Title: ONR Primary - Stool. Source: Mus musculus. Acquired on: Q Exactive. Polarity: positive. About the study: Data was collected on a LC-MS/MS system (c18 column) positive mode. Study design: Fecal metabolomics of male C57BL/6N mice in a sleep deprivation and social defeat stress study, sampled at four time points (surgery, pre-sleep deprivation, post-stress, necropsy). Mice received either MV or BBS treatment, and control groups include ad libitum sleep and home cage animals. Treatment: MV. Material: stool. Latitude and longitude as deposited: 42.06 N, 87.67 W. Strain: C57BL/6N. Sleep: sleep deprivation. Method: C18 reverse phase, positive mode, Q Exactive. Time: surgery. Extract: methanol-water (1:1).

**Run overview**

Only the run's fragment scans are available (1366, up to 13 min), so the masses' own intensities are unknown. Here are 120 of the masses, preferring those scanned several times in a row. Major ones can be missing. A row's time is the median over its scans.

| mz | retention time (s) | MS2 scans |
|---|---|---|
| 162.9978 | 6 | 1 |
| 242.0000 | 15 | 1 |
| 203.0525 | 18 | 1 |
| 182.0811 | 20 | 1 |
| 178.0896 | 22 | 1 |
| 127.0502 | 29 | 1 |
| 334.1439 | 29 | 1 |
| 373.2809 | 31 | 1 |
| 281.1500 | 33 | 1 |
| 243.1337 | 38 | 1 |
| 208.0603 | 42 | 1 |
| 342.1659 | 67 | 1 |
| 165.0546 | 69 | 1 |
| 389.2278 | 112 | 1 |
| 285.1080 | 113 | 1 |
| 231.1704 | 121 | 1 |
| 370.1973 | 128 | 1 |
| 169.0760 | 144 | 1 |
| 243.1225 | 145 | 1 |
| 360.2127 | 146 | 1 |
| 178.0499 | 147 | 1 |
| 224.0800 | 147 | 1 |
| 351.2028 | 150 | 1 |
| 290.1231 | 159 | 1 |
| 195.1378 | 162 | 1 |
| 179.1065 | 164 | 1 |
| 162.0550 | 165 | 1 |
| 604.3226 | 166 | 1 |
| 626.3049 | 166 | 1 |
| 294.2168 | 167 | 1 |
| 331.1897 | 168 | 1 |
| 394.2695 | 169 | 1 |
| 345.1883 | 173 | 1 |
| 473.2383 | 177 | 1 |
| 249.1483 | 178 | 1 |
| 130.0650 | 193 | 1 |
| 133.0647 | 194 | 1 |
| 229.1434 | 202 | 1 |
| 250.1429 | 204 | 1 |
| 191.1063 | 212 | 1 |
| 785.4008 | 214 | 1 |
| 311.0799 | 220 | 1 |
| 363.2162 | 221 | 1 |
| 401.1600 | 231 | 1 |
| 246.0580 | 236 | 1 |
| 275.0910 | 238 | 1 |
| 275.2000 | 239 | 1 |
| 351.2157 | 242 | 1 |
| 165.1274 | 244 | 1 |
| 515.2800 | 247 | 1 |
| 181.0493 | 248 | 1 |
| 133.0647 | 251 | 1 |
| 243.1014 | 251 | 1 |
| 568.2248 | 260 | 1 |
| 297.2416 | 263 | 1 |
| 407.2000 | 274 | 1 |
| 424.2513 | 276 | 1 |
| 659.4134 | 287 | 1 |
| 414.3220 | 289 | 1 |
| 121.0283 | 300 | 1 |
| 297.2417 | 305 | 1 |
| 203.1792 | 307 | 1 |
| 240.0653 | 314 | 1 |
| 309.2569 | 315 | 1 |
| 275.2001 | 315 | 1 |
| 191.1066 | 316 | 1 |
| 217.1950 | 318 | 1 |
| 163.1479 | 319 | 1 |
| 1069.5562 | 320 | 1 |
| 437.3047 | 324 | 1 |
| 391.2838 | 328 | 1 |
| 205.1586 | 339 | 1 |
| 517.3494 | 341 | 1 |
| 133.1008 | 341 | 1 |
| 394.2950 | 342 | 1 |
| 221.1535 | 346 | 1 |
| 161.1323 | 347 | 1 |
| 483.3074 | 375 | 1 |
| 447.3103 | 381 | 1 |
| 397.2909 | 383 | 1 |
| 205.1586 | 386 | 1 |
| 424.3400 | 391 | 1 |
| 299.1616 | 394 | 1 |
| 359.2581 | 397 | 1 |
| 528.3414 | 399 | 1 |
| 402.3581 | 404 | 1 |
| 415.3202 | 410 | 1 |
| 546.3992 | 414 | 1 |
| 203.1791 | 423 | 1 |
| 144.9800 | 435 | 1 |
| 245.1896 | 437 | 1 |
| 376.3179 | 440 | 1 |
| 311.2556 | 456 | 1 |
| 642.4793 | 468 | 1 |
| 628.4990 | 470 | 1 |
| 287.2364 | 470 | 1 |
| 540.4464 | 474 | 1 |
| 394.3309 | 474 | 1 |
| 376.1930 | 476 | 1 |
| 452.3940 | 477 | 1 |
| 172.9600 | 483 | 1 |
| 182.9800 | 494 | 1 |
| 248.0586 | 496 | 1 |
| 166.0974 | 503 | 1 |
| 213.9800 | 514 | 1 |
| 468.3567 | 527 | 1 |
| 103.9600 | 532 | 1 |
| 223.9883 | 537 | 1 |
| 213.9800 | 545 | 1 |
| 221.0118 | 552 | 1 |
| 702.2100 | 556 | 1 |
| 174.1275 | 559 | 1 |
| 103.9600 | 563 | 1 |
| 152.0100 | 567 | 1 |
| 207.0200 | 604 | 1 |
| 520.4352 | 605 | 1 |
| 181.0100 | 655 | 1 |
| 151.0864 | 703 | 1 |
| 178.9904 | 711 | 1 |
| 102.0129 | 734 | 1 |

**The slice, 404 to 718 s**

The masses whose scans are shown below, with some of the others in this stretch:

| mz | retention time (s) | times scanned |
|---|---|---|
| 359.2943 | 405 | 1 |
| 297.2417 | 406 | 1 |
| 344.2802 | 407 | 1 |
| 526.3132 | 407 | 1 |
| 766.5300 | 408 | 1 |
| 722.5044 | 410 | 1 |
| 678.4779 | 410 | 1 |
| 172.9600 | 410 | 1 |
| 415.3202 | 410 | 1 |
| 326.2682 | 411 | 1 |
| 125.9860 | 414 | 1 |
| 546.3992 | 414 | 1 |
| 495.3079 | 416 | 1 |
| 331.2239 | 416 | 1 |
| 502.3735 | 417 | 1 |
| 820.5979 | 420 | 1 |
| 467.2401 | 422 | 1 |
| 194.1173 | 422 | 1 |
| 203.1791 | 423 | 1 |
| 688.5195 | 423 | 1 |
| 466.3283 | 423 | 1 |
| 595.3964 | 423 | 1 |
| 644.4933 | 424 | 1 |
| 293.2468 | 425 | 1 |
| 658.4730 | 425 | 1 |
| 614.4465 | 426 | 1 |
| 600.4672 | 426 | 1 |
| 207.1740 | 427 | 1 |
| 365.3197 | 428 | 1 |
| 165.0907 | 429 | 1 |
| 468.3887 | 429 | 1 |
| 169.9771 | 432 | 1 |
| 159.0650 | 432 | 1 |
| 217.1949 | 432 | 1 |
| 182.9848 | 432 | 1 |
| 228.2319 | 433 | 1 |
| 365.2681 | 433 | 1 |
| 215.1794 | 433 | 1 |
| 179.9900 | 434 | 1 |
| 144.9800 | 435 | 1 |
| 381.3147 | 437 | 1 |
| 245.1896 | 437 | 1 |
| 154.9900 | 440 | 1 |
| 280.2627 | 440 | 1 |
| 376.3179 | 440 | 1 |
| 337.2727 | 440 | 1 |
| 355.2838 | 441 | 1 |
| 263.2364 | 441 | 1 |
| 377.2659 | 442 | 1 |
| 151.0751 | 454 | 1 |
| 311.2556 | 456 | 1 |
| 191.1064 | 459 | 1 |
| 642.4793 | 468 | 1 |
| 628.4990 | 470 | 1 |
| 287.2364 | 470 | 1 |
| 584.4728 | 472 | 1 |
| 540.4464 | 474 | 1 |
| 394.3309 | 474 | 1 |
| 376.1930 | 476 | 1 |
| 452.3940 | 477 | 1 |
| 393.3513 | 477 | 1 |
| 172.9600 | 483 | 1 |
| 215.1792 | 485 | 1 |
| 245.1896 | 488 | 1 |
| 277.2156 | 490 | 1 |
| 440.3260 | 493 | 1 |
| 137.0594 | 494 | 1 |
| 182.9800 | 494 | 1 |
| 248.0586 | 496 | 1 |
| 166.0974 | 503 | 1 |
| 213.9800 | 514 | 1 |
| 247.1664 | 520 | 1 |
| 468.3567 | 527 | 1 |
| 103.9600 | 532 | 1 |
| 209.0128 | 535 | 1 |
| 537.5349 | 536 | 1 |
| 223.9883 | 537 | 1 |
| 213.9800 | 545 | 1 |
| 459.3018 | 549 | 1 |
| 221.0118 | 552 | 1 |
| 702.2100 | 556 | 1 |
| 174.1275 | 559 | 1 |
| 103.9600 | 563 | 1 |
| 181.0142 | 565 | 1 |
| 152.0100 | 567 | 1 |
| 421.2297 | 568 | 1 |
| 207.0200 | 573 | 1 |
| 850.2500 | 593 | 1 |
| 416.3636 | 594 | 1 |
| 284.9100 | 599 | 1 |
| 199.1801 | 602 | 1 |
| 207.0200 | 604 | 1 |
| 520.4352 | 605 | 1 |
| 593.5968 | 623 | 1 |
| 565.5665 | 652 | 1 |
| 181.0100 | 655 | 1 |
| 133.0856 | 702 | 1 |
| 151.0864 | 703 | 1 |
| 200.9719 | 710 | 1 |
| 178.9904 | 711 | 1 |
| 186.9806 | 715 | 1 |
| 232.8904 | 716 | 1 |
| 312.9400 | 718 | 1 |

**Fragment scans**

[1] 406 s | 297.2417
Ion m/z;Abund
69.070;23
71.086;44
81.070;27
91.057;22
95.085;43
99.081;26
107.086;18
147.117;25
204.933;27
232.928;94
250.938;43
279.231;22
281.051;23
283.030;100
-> Composition C18H33O3+; not identified further. Some main peaks are unassigned, so the spectrum may be mixed.

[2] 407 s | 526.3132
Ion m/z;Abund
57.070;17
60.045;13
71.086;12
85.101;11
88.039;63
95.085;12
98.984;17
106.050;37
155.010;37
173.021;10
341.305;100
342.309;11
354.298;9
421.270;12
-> Tentatively the lipid LPS 18:0 (C24H48NO9P, [M+H]+).
Annotated peaks:
  57.070: C4H9+
  60.045: C2H6NO+
  71.086: C5H11+
  85.101: C6H13+
  88.039: C3H6NO2+
  95.085: C7H11+
  98.984: H4O4P+
  106.050: C3H8NO3+
  155.010: C3H8O5P+
  173.021: C3H10O6P+
  341.305: C21H41O3+ (C3H8NO6P lost)
  421.270: C21H42O6P+ (C3H7NO3 lost)

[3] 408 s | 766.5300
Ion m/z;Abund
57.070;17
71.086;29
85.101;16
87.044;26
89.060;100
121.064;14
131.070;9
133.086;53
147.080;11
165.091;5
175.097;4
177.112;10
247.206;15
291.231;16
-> [M+NH4]+ of C39H72O13; a weak lead is CCCCCCCCCc1ccc(OCCOCCOCCOCCOCCOCCOCCOCCOCCOCCOCCOCCO)cc1 or something close to it. Class: Phenol ethers.
Annotated peaks:
  57.070: C4H9+
  71.086: C5H11+
  85.101: C6H13+
  87.044: C4H7O2+
  89.060: C4H9O2+
  121.064: C8H9O+
  131.070: C6H11O3+
  133.086: C6H13O3+
  147.080: C10H11O+
  165.091: C10H13O2+
  177.112: C8H17O4+
  247.206: C17H27O+
  291.231: C19H31O2+
Structure candidates for C39H72O13 [M+NH4]+, most likely first:
  CCCCCCCCCc1ccc(OCCOCCOCCOCCOCCOCCOCCOCCOCCOCCOCCOCCO)cc1: 34%
  CCCCCCC(C)(C)c1ccc(OCCOCCOCCOCCOCCOCCOCCOCCOCCOCCOCCOCCO)cc1: 10%
  CCC(C)CCC(CC)c1ccc(OCCOCCOCCOCCOCCOCCOCCOCCOCCOCCOCCOCCO)cc1: 6%
  CCCCC(CCCC)c1ccc(OCCOCCOCCOCCOCCOCCOCCOCCOCCOCCOCCOCCO)cc1: 3%
  not listed: 47%

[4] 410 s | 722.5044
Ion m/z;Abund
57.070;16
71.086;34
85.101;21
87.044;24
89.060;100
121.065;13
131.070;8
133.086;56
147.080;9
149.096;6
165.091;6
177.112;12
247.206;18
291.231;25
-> [M+NH4]+ of C37H68O12; a weak lead is CCCCCCCCCc1ccc(OCCOCCOCCOCCOCCOCCOCCOCCOCCOCCOCCO)cc1 or something close to it. Class: Phenol ethers.
Annotated peaks:
  57.070: C4H9+
  71.086: C5H11+
  85.101: C6H13+
  87.044: C4H7O2+
  89.060: C4H9O2+
  121.065: C8H9O+
  131.070: C6H11O3+
  133.086: C6H13O3+
  147.080: C10H11O+
  149.096: C10H13O+
  165.091: C10H13O2+
  177.112: C8H17O4+
  247.206: C17H27O+
  291.231: C19H31O2+
Structure candidates for C37H68O12 [M+NH4]+, most likely first:
  CCCCCCCCCc1ccc(OCCOCCOCCOCCOCCOCCOCCOCCOCCOCCOCCO)cc1: 37%
  CCCCCCC(C)(C)c1ccc(OCCOCCOCCOCCOCCOCCOCCOCCOCCOCCOCCO)cc1: 11%
  CCC(C)CCC(CC)c1ccc(OCCOCCOCCOCCOCCOCCOCCOCCOCCOCCOCCO)cc1: 6%
  not listed: 46%

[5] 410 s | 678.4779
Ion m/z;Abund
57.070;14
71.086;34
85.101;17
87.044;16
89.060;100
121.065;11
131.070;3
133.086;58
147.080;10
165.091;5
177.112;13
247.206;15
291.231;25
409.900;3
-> C35H68NO11+; most likely C35H64O11 as [M+NH4]+. No structure assigned. Class: Phenol ethers.
Annotated peaks:
  57.070: C4H9+
  71.086: C5H11+
  85.101: C6H13+
  87.044: C4H7O2+
  89.060: C4H9O2+
  121.065: C8H9O+
  133.086: C6H13O3+
  147.080: C10H11O+
  165.091: C10H13O2+
  177.112: C8H17O4+
  247.206: C17H27O+
  291.231: C19H31O2+
Structure candidates for C35H64O11 [M+NH4]+, most likely first:
  CCCCCCCCCc1ccc(OCCOCCOCCOCCOCCOCCOCCOCCOCCOCCO)cc1: 29%
  CCCCCCC(C)(C)c1ccc(OCCOCCOCCOCCOCCOCCOCCOCCOCCOCCO)cc1: 14%
  CC(C)C(C)CC(C)(C)c1ccc(OCCOCCOCCOCCOCCOCCOCCOCCOCCOCCO)cc1: 6%
  CC(C)CCCCCCc1ccc(OCCOCCOCCOCCOCCOCCOCCOCCOCCOCCO)cc1: 3%
  not listed: 48%

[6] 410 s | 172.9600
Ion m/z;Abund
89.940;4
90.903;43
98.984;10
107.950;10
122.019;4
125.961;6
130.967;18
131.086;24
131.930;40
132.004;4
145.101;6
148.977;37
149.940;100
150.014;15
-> Likely inorganic or metal-containing ion.

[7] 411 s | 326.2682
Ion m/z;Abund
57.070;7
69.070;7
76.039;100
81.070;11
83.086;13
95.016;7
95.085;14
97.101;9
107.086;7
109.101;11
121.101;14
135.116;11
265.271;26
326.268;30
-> Likely the lipid FA 17:1 amide of glycine (C19H35NO3, [M+H]+).
Annotated peaks:
  57.070: C4H9+
  69.070: C5H9+
  76.039: C2H6NO2+
  81.070: C6H9+
  83.086: C6H11+
  95.085: C7H11+
  97.101: C7H13+
  107.086: C8H11+
  109.101: C8H13+
  121.101: C9H13+
  135.116: C10H15+ (C9H21NO3 lost)
  326.268: precursor

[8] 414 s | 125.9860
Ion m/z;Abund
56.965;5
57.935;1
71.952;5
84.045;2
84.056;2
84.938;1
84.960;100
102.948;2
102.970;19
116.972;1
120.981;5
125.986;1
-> Probably not a sample metabolite as such: calcium adduct ion, CaC3H4NO2+.

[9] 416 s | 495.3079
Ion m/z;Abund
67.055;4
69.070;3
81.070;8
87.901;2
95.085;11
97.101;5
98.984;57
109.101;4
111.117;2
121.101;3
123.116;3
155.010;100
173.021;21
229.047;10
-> C24H48O8P+; most likely C24H47O8P as [M+H]+. No structure assigned. Class: Glycerophospholipids.
Annotated peaks:
  81.070: C6H9+
  95.085: C7H11+
  97.101: C7H13+
  98.984: H4O4P+
  155.010: C3H8O5P+
  173.021: C3H10O6P+
  229.047: C6H14O7P+

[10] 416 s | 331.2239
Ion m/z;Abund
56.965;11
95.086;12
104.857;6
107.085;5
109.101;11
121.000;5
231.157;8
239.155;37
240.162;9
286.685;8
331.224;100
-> Ion formula probably C19H32NaO3+. This ion alone may not settle the call.

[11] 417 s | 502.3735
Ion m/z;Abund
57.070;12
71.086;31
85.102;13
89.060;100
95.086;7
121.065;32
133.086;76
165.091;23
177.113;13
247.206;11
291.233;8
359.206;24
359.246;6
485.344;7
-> C27H52NO7+; most likely C27H48O7 as [M+NH4]+. No structure assigned. Class: Benzene and substituted derivatives.
Annotated peaks:
  57.070: C4H9+
  71.086: C5H11+
  85.102: C6H13+
  95.086: C7H11+
  121.065: C8H9O+
  165.091: C10H13O2+
  247.206: C17H27O+
  359.206: C18H31O7+ (C9H21N lost)
Structure candidates for C27H48O7 [M+NH4]+, most likely first:
  CCCCCCC(C)(C)c1ccc(OCCOCCOCCOCCOCCOCCO)cc1: 21%
  CCCCCCCCCc1ccc(OCCOCCOCCOCCOCCOCCO)cc1: 14%
  not listed: 65%

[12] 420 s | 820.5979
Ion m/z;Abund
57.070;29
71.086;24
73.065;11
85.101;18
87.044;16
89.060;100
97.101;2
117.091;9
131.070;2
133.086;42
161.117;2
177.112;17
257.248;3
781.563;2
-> C40H86NO15+; most likely C40H82O15 as [M+NH4]+. No structure assigned.
Annotated peaks:
  57.070: C4H9+
  71.086: C5H11+
  73.065: C4H9O+
  85.101: C6H13+
  87.044: C4H7O2+
  89.060: C4H9O2+
  117.091: C6H13O2+
  133.086: C6H13O3+
  177.112: C8H17O4+
Structure candidates for C40H82O15 [M+NH4]+, most likely first:
  CCCCCCCCCCCCOCCOCCOCCOCCOCCOCCOCCOCCOCCOCCOCCOCCOCCOCCO: 42%
  not listed: 58%

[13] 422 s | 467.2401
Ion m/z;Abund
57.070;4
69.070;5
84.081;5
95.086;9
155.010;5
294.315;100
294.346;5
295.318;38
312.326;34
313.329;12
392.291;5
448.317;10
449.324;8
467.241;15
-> Composition C26H36NaO6+; not identified further. This ion alone may not settle the call. Some main peaks are unassigned, so the spectrum may be mixed.

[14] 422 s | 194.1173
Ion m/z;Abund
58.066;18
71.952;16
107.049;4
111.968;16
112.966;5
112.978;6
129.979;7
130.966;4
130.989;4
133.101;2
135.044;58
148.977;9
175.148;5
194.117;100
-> [M]+ of C11H16NO2; best candidate, uncertain: (4-carboxyphenyl)methyl-trimethylazanium, C[N+](C)(C)Cc1ccc(C(=O)O)cc1.
Annotated peaks:
  58.066: C3H8N+ (C8H8O2 lost)
  107.049: C7H7O+ (C4H9NO lost)
  135.044: C8H7O2+ (C3H9N lost)
  194.117: precursor
Structure candidates for C11H16NO2 [M]+, most likely first:
  (4-carboxyphenyl)methyl-trimethylazanium, C[N+](C)(C)Cc1ccc(C(=O)O)cc1: 52%
  not listed: 48%

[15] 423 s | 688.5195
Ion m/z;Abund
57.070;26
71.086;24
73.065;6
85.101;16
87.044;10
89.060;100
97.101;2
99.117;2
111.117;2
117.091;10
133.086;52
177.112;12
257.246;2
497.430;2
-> [M+NH4]+ of C34H70O12; a weak lead is CCCCCCCCCCCCOCCOCCOCCOCCOCCOCCOCCOCCOCCOCCOCCO or something close to it. Class: Organooxygen compounds.
Annotated peaks:
  57.070: C4H9+
  71.086: C5H11+
  73.065: C4H9O+
  85.101: C6H13+
  87.044: C4H7O2+
  89.060: C4H9O2+
  117.091: C6H13O2+
  133.086: C6H13O3+
  177.112: C8H17O4+

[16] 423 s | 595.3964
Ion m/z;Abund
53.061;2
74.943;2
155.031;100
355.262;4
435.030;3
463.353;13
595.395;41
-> Ion formula probably C35H56NaO6+.
Annotated peaks:
  155.031: C5H8NaO4+
  463.353: C30H48NaO2+ (C5H8O4 lost)
  595.395: precursor
Structure candidates for C35H56O6 [M+Na]+, most likely first:
  CC1(C)CCC2(C(=O)O)CCC3(C)C(CCC4C5(C)CCC(OC(=O)CCCC(=O)O)C(C)(C)C5CCC43C)C2C1: 16%
  CC(C)C1CCC2(C(=O)O)CCC3(C)C(CCC4C5(C)CCC(OC(=O)CCCC(=O)O)C(C)(C)C5CCC43C)C12: 7%
  COC(=O)C(C)C(=O)OC1CCC2(C)C(CCC3(C)C2CCC2C4C(C(C)C)CCC4(C(=O)O)CCC23C)C1(C)C: 3%
  not listed: 74%

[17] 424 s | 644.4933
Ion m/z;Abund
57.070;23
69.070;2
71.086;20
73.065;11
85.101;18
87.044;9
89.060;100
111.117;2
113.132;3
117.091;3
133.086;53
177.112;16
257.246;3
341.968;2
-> [M+NH4]+ of C32H66O11; a weak lead is CCCCCCCCCCCCOCCOCCOCCOCCOCCOCCOCCOCCOCCOCCO or something close to it. Class: Organooxygen compounds.
Annotated peaks:
  57.070: C4H9+
  71.086: C5H11+
  73.065: C4H9O+
  85.101: C6H13+
  87.044: C4H7O2+
  89.060: C4H9O2+
  133.086: C6H13O3+
  177.112: C8H17O4+

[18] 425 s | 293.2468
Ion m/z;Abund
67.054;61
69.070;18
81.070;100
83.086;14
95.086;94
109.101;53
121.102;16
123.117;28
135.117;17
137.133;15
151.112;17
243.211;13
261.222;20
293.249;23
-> Tentatively the lipid FA 18:3 methyl ester (C19H32O2, [M+H]+).
Annotated peaks:
  67.054: C5H7+
  69.070: C5H9+
  81.070: C6H9+
  83.086: C6H11+
  95.086: C7H11+ (C12H22O2 lost)
  109.101: C8H13+ (C11H20O2 lost)
  121.102: C9H13+ (C10H20O2 lost)
  123.117: C9H15+ (C10H18O2 lost)
  135.117: C10H15+ (C9H18O2 lost)
  137.133: C10H17+ (C9H16O2 lost)
  151.112: C10H15O+ (C9H18O lost)
  243.211: C18H27+
  261.222: C18H29O+ (CH4O lost)
  293.249: precursor

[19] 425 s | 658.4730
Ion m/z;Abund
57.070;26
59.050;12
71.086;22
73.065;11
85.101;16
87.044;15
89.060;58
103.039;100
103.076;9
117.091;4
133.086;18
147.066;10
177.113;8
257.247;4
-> Likely CCCCCCCCCCCCOCCOCCOCCOCCOCCOCCOCCOCCOCCOCC(=O)O or a close isomer (C32H64O12, [M+NH4]+). Class: Carboxylic acids and derivatives.
Annotated peaks:
  57.070: C4H9+
  59.050: C3H7O+
  71.086: C5H11+
  73.065: C4H9O+
  85.101: C6H13+
  87.044: C4H7O2+
  89.060: C4H9O2+
  103.039: C4H7O3+
  103.076: C5H11O2+
  117.091: C6H13O2+
  133.086: C6H13O3+
  147.066: C6H11O4+
  177.113: C8H17O4+

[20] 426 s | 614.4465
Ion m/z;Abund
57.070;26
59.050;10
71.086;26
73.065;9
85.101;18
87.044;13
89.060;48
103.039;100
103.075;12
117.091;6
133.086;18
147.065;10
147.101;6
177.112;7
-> Likely CCCCCCCCCCCCOCCOCCOCCOCCOCCOCCOCCOCCOCC(=O)O or a close isomer (C30H60O11, [M+NH4]+). Class: Carboxylic acids and derivatives.
Annotated peaks:
  57.070: C4H9+
  59.050: C3H7O+
  71.086: C5H11+
  73.065: C4H9O+
  85.101: C6H13+
  87.044: C4H7O2+
  89.060: C4H9O2+
  103.039: C4H7O3+
  103.075: C5H11O2+
  117.091: C6H13O2+
  133.086: C6H13O3+
  147.065: C6H11O4+
  147.101: C7H15O3+
  177.112: C8H17O4+

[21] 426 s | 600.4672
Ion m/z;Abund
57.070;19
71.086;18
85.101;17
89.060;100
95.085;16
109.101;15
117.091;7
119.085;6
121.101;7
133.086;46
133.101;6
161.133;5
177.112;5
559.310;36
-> Likely Polidocanol, CCCCCCCCCCCCOCCOCCOCCOCCOCCOCCOCCOCCOCCO or a close isomer (C30H62O10, [M+NH4]+). Class: Organooxygen compounds.
Annotated peaks:
  57.070: C4H9+
  71.086: C5H11+
  85.101: C6H13+
  89.060: C4H9O2+
  95.085: C7H11+
  109.101: C8H13+
  117.091: C6H13O2+
  119.085: C9H11+
  121.101: C9H13+
  133.086: C6H13O3+
  133.101: C10H13+
  161.133: C12H17+
  177.112: C8H17O4+

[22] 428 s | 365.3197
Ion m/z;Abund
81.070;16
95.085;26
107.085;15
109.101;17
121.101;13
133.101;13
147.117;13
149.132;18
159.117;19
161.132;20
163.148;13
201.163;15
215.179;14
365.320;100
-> Ion formula probably C27H41+.
Annotated peaks:
  81.070: C6H9+
  95.085: C7H11+
  107.085: C8H11+
  109.101: C8H13+
  121.101: C9H13+
  133.101: C10H13+
  147.117: C11H15+
  149.132: C11H17+
  159.117: C12H15+
  161.132: C12H17+
  163.148: C12H19+
  201.163: C15H21+ (C12H20 lost)
  215.179: C16H23+ (C11H18 lost)
  365.320: precursor

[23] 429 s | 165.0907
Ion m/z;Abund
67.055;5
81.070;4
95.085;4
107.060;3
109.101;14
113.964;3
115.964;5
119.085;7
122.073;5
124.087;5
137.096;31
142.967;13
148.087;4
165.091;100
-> [M+H]+ of C10H12O2; best candidate, uncertain: Duroquinone, CC1=C(C)C(=O)C(C)=C(C)C1=O.
Annotated peaks:
  67.055: C5H7+ (C5H6O2 lost)
  81.070: C6H9+ (C4H4O2 lost)
  95.085: C7H11+ (C3H2O2 lost)
  109.101: C8H13+ (C2O2 lost)
  119.085: C9H11+ (CH2O2 lost)
  122.073: C8H10O+•
  137.096: C9H13O+ (CO lost)
  165.091: precursor
Structure candidates for C10H12O2 [M+H]+, most likely first:
  Duroquinone, CC1=C(C)C(=O)C(C)=C(C)C1=O: 61%
  CC1=C2CCC(C)C=C2OC1=O: 4%
  not listed: 35%

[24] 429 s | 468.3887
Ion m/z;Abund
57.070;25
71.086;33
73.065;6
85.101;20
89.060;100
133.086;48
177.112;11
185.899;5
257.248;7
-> [M+NH4]+ of C24H50O7; a weak lead is Hexaethylene glycol monododecyl ether, CCCCCCCCCCCCOCCOCCOCCOCCOCCOCCO or something close to it. Class: Organooxygen compounds.
Annotated peaks:
  57.070: C4H9+
  71.086: C5H11+
  73.065: C4H9O+
  85.101: C6H13+
  257.248: C16H33O2+

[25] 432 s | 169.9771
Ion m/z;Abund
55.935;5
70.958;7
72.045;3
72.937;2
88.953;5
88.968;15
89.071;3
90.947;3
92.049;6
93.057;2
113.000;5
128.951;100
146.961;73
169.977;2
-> Likely inorganic or metal-containing ion.

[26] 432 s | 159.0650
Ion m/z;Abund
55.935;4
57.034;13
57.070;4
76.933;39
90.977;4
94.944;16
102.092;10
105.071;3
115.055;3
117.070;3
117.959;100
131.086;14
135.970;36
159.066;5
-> Likely inorganic or metal-containing ion. A better scan would help confirm this.

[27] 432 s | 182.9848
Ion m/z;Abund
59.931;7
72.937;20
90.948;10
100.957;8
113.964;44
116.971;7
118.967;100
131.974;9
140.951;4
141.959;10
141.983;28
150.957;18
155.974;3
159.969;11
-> Likely inorganic or metal-containing ion.

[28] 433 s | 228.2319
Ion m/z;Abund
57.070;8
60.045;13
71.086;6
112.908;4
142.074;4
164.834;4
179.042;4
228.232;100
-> C14H30NO+; most likely C14H29NO as [M+H]+. No structure assigned.
Annotated peaks:
  57.070: C4H9+ (C10H21NO lost)
  60.045: C2H6NO+ (C12H24 lost)
  71.086: C5H11+ (C9H19NO lost)
  228.232: precursor
Structure candidates for C14H29NO [M+H]+, most likely first:
  N-dodecylacetamide, CCCCCCCCCCCCNC(C)=O: 48%
  not listed: 52%

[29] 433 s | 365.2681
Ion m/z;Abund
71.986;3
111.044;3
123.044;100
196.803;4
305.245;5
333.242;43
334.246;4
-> C22H37O4+; most likely C22H36O4 as [M+H]+. No structure assigned. A better scan would help confirm this.
Annotated peaks:
  123.044: C7H7O2+
  333.242: C21H33O3+ (CH4O lost)

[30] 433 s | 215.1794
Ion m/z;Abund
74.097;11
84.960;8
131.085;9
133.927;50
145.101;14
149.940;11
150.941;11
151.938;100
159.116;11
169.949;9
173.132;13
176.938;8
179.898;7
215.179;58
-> Composition C16H23+; not identified further. A better scan would help confirm this. Some main peaks are unassigned, so the spectrum may be mixed.

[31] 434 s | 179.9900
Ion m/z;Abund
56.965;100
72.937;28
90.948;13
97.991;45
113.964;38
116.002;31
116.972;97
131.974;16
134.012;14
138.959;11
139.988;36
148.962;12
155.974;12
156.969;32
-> Likely inorganic or metal-containing ion.

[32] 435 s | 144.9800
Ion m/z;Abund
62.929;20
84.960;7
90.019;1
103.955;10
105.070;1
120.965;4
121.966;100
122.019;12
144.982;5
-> Likely inorganic or metal-containing ion.

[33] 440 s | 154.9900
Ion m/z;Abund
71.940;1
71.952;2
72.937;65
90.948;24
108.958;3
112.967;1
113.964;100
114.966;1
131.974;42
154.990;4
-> Likely inorganic or metal-containing ion.

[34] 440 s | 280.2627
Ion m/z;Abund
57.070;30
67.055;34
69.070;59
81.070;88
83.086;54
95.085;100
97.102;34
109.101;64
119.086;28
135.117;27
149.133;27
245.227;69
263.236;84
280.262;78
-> Tentatively the lipid FA 18:2 amide (C18H33NO, [M+H]+).
Annotated peaks:
  57.070: C4H9+
  67.055: C5H7+
  69.070: C5H9+
  81.070: C6H9+ (C12H25NO lost)
  83.086: C6H11+ (C12H23NO lost)
  95.085: C7H11+ (C11H23NO lost)
  97.102: C7H13+ (C11H21NO lost)
  109.101: C8H13+ (C10H21NO lost)
  119.086: C9H11+
  135.117: C10H15+ (C8H19NO lost)
  149.133: C11H17+ (C7H17NO lost)
  245.227: C18H29+ (H2O + NH3 lost)
  263.236: C18H31O+ (NH3 lost)
  280.262: precursor

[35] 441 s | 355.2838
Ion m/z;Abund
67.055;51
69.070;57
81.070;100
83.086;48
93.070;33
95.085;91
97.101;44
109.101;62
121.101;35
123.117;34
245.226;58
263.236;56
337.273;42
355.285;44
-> C21H39O4+; most likely C21H38O4 as [M+H]+. No structure assigned.
Annotated peaks:
  67.055: C5H7+
  69.070: C5H9+
  81.070: C6H9+
  83.086: C6H11+
  93.070: C7H9+
  95.085: C7H11+
  97.101: C7H13+
  109.101: C8H13+
  121.101: C9H13+
  123.117: C9H15+
  245.226: C18H29+
  263.236: C18H31O+ (C3H8O3 lost)
  337.273: C21H37O3+ (H2O lost)
  355.285: precursor

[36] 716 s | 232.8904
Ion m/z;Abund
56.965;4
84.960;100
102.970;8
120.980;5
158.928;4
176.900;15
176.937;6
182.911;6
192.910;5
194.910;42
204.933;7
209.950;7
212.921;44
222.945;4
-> Likely inorganic or metal-containing ion.

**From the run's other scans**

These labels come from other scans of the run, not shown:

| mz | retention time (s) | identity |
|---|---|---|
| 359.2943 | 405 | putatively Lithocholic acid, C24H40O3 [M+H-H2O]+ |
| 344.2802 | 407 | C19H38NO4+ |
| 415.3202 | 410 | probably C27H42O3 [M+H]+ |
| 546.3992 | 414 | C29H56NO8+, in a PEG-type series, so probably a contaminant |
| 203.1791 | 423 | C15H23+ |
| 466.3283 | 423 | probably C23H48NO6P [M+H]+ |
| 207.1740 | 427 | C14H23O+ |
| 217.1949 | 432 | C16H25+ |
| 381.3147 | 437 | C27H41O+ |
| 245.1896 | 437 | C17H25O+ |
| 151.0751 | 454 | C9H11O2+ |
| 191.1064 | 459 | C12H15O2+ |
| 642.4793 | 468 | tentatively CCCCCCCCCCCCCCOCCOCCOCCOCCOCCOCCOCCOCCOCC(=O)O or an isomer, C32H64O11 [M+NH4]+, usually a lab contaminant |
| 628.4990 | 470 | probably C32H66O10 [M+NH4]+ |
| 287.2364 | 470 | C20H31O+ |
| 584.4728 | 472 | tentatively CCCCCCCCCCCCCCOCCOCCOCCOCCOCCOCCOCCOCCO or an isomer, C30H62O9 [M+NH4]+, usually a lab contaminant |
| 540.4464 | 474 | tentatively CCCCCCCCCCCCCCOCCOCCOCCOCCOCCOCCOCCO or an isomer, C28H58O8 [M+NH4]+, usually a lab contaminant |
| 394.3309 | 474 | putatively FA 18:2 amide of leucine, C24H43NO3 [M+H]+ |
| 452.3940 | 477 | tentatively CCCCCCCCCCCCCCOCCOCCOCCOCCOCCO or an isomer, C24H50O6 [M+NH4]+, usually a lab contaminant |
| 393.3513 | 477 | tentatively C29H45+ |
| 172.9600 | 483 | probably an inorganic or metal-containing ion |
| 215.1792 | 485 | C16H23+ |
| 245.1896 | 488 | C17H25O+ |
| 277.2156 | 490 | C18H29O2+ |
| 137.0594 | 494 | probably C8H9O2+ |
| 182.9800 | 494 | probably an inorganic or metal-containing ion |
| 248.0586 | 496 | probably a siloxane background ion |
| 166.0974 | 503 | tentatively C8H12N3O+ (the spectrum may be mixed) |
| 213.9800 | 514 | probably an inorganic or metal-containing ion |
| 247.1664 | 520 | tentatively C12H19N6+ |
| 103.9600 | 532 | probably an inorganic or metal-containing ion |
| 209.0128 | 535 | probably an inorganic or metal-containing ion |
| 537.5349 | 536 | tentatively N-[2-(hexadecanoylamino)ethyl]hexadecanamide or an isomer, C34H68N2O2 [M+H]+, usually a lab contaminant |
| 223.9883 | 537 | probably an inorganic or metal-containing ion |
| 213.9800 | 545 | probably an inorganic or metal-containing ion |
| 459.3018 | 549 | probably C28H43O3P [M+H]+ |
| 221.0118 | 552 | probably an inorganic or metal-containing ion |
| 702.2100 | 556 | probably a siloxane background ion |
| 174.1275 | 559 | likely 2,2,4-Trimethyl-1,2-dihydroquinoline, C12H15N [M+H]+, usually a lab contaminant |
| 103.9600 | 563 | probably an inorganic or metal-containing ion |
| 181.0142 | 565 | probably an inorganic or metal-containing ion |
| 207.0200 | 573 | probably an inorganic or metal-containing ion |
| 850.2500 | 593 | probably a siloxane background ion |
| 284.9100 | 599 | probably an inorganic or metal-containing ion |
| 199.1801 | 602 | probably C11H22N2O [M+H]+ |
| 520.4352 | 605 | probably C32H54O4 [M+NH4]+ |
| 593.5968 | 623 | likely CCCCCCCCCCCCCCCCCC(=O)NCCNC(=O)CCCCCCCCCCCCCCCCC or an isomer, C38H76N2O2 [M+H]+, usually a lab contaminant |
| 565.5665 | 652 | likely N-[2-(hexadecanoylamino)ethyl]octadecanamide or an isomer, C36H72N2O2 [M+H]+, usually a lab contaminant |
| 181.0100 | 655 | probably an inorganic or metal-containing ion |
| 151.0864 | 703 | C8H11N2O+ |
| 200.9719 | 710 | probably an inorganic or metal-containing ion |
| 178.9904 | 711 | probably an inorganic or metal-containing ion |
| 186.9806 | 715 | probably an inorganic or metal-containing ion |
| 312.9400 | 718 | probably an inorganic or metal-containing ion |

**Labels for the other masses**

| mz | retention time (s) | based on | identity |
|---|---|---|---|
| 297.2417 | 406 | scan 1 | probably C18H33O3+ (the spectrum may be mixed) |
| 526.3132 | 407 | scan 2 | tentatively LPS 18:0, C24H48NO9P [M+H]+ |
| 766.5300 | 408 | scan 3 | tentatively CCCCCCCCCc1ccc(OCCOCCOCCOCCOCCOCCOCCOCCOCCOCCOCCOCCO)cc1 or an isomer, C39H72O13 [M+NH4]+, usually a lab contaminant |
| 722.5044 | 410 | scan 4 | tentatively CCCCCCCCCc1ccc(OCCOCCOCCOCCOCCOCCOCCOCCOCCOCCOCCO)cc1 or an isomer, C37H68O12 [M+NH4]+, usually a lab contaminant |
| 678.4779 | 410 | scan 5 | probably C35H64O11 [M+NH4]+, in a PEG-type series, so probably a contaminant |
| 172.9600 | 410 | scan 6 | probably an inorganic or metal-containing ion |
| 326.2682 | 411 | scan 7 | likely FA 17:1 amide of glycine, C19H35NO3 [M+H]+ |
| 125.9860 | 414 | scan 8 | probably a calcium adduct ion |
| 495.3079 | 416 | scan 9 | probably C24H47O8P [M+H]+ |
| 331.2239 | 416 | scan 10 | tentatively C19H32NaO3+ |
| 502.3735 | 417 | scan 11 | probably C27H48O7 [M+NH4]+, in a PEG-type series, so probably a contaminant |
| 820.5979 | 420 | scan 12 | probably C40H82O15 [M+NH4]+ |
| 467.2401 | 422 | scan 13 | probably C26H36NaO6+ (the spectrum may be mixed) |
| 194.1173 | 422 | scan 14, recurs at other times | tentatively (4-carboxyphenyl)methyl-trimethylazanium, C11H16NO2 [M]+, usually a lab contaminant (perhaps background, or a peak's tail) |
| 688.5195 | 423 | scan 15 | tentatively CCCCCCCCCCCCOCCOCCOCCOCCOCCOCCOCCOCCOCCOCCOCCO or an isomer, C34H70O12 [M+NH4]+, usually a lab contaminant |
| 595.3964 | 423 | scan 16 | tentatively C35H56NaO6+ |
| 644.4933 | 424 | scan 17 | tentatively CCCCCCCCCCCCOCCOCCOCCOCCOCCOCCOCCOCCOCCOCCO or an isomer, C32H66O11 [M+NH4]+, usually a lab contaminant |
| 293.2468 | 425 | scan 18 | tentatively FA 18:3 methyl ester, C19H32O2 [M+H]+ |
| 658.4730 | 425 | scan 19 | likely CCCCCCCCCCCCOCCOCCOCCOCCOCCOCCOCCOCCOCCOCC(=O)O or an isomer, C32H64O12 [M+NH4]+, usually a lab contaminant |
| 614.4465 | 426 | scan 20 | likely CCCCCCCCCCCCOCCOCCOCCOCCOCCOCCOCCOCCOCC(=O)O or an isomer, C30H60O11 [M+NH4]+, usually a lab contaminant |
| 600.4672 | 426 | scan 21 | likely Polidocanol or an isomer, C30H62O10 [M+NH4]+, usually a lab contaminant |
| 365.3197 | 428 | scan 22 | tentatively C27H41+ |
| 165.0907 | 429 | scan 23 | tentatively Duroquinone, C10H12O2 [M+H]+ |
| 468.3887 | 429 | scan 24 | tentatively Hexaethylene glycol monododecyl ether or an isomer, C24H50O7 [M+NH4]+, usually a lab contaminant |
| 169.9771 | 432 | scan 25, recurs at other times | probably an inorganic or metal-containing ion (perhaps background, or a peak's tail) |
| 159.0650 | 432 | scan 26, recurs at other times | probably an inorganic or metal-containing ion (perhaps background, or a peak's tail) |
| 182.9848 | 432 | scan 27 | probably an inorganic or metal-containing ion |
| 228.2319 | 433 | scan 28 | probably C14H29NO [M+H]+ |
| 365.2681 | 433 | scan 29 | probably C22H36O4 [M+H]+ |
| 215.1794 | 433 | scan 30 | probably C16H23+ (the spectrum may be mixed) |
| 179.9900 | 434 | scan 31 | probably an inorganic or metal-containing ion |
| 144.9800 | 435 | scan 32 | probably an inorganic or metal-containing ion |
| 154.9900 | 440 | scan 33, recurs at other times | probably an inorganic or metal-containing ion (perhaps background, or a peak's tail) |
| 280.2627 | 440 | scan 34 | tentatively FA 18:2 amide, C18H33NO [M+H]+ |
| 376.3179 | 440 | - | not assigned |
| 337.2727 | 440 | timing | probably [M+H-H2O]+ of the molecule that gives 355.2838 (C21H38O4) |
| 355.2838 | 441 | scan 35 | probably C21H38O4 [M+H]+ |
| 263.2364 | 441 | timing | probably [M+H-NH3]+ of the molecule that gives 280.2627 (tentatively FA 18:2 amide) |
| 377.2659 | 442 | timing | probably [M+Na]+ of the molecule that gives 355.2838 (C21H38O4) |
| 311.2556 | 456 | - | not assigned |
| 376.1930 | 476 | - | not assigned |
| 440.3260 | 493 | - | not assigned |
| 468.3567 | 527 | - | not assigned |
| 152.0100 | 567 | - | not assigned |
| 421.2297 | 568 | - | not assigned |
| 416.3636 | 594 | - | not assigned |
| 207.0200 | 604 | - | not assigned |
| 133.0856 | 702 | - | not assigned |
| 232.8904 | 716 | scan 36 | probably an inorganic or metal-containing ion |

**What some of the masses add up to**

- At 440 s, 2 masses probably come from one molecule, tentatively FA 18:2 amide (C18H33NO): 280.2627 [M+H]+ and 263.2364 [M+H-NH3]+.
- At 441 s, 3 masses probably come from one molecule, C21H38O4: 355.2838 [M+H]+, 377.2659 [M+Na]+ and 337.2727 [M+H-H2O]+.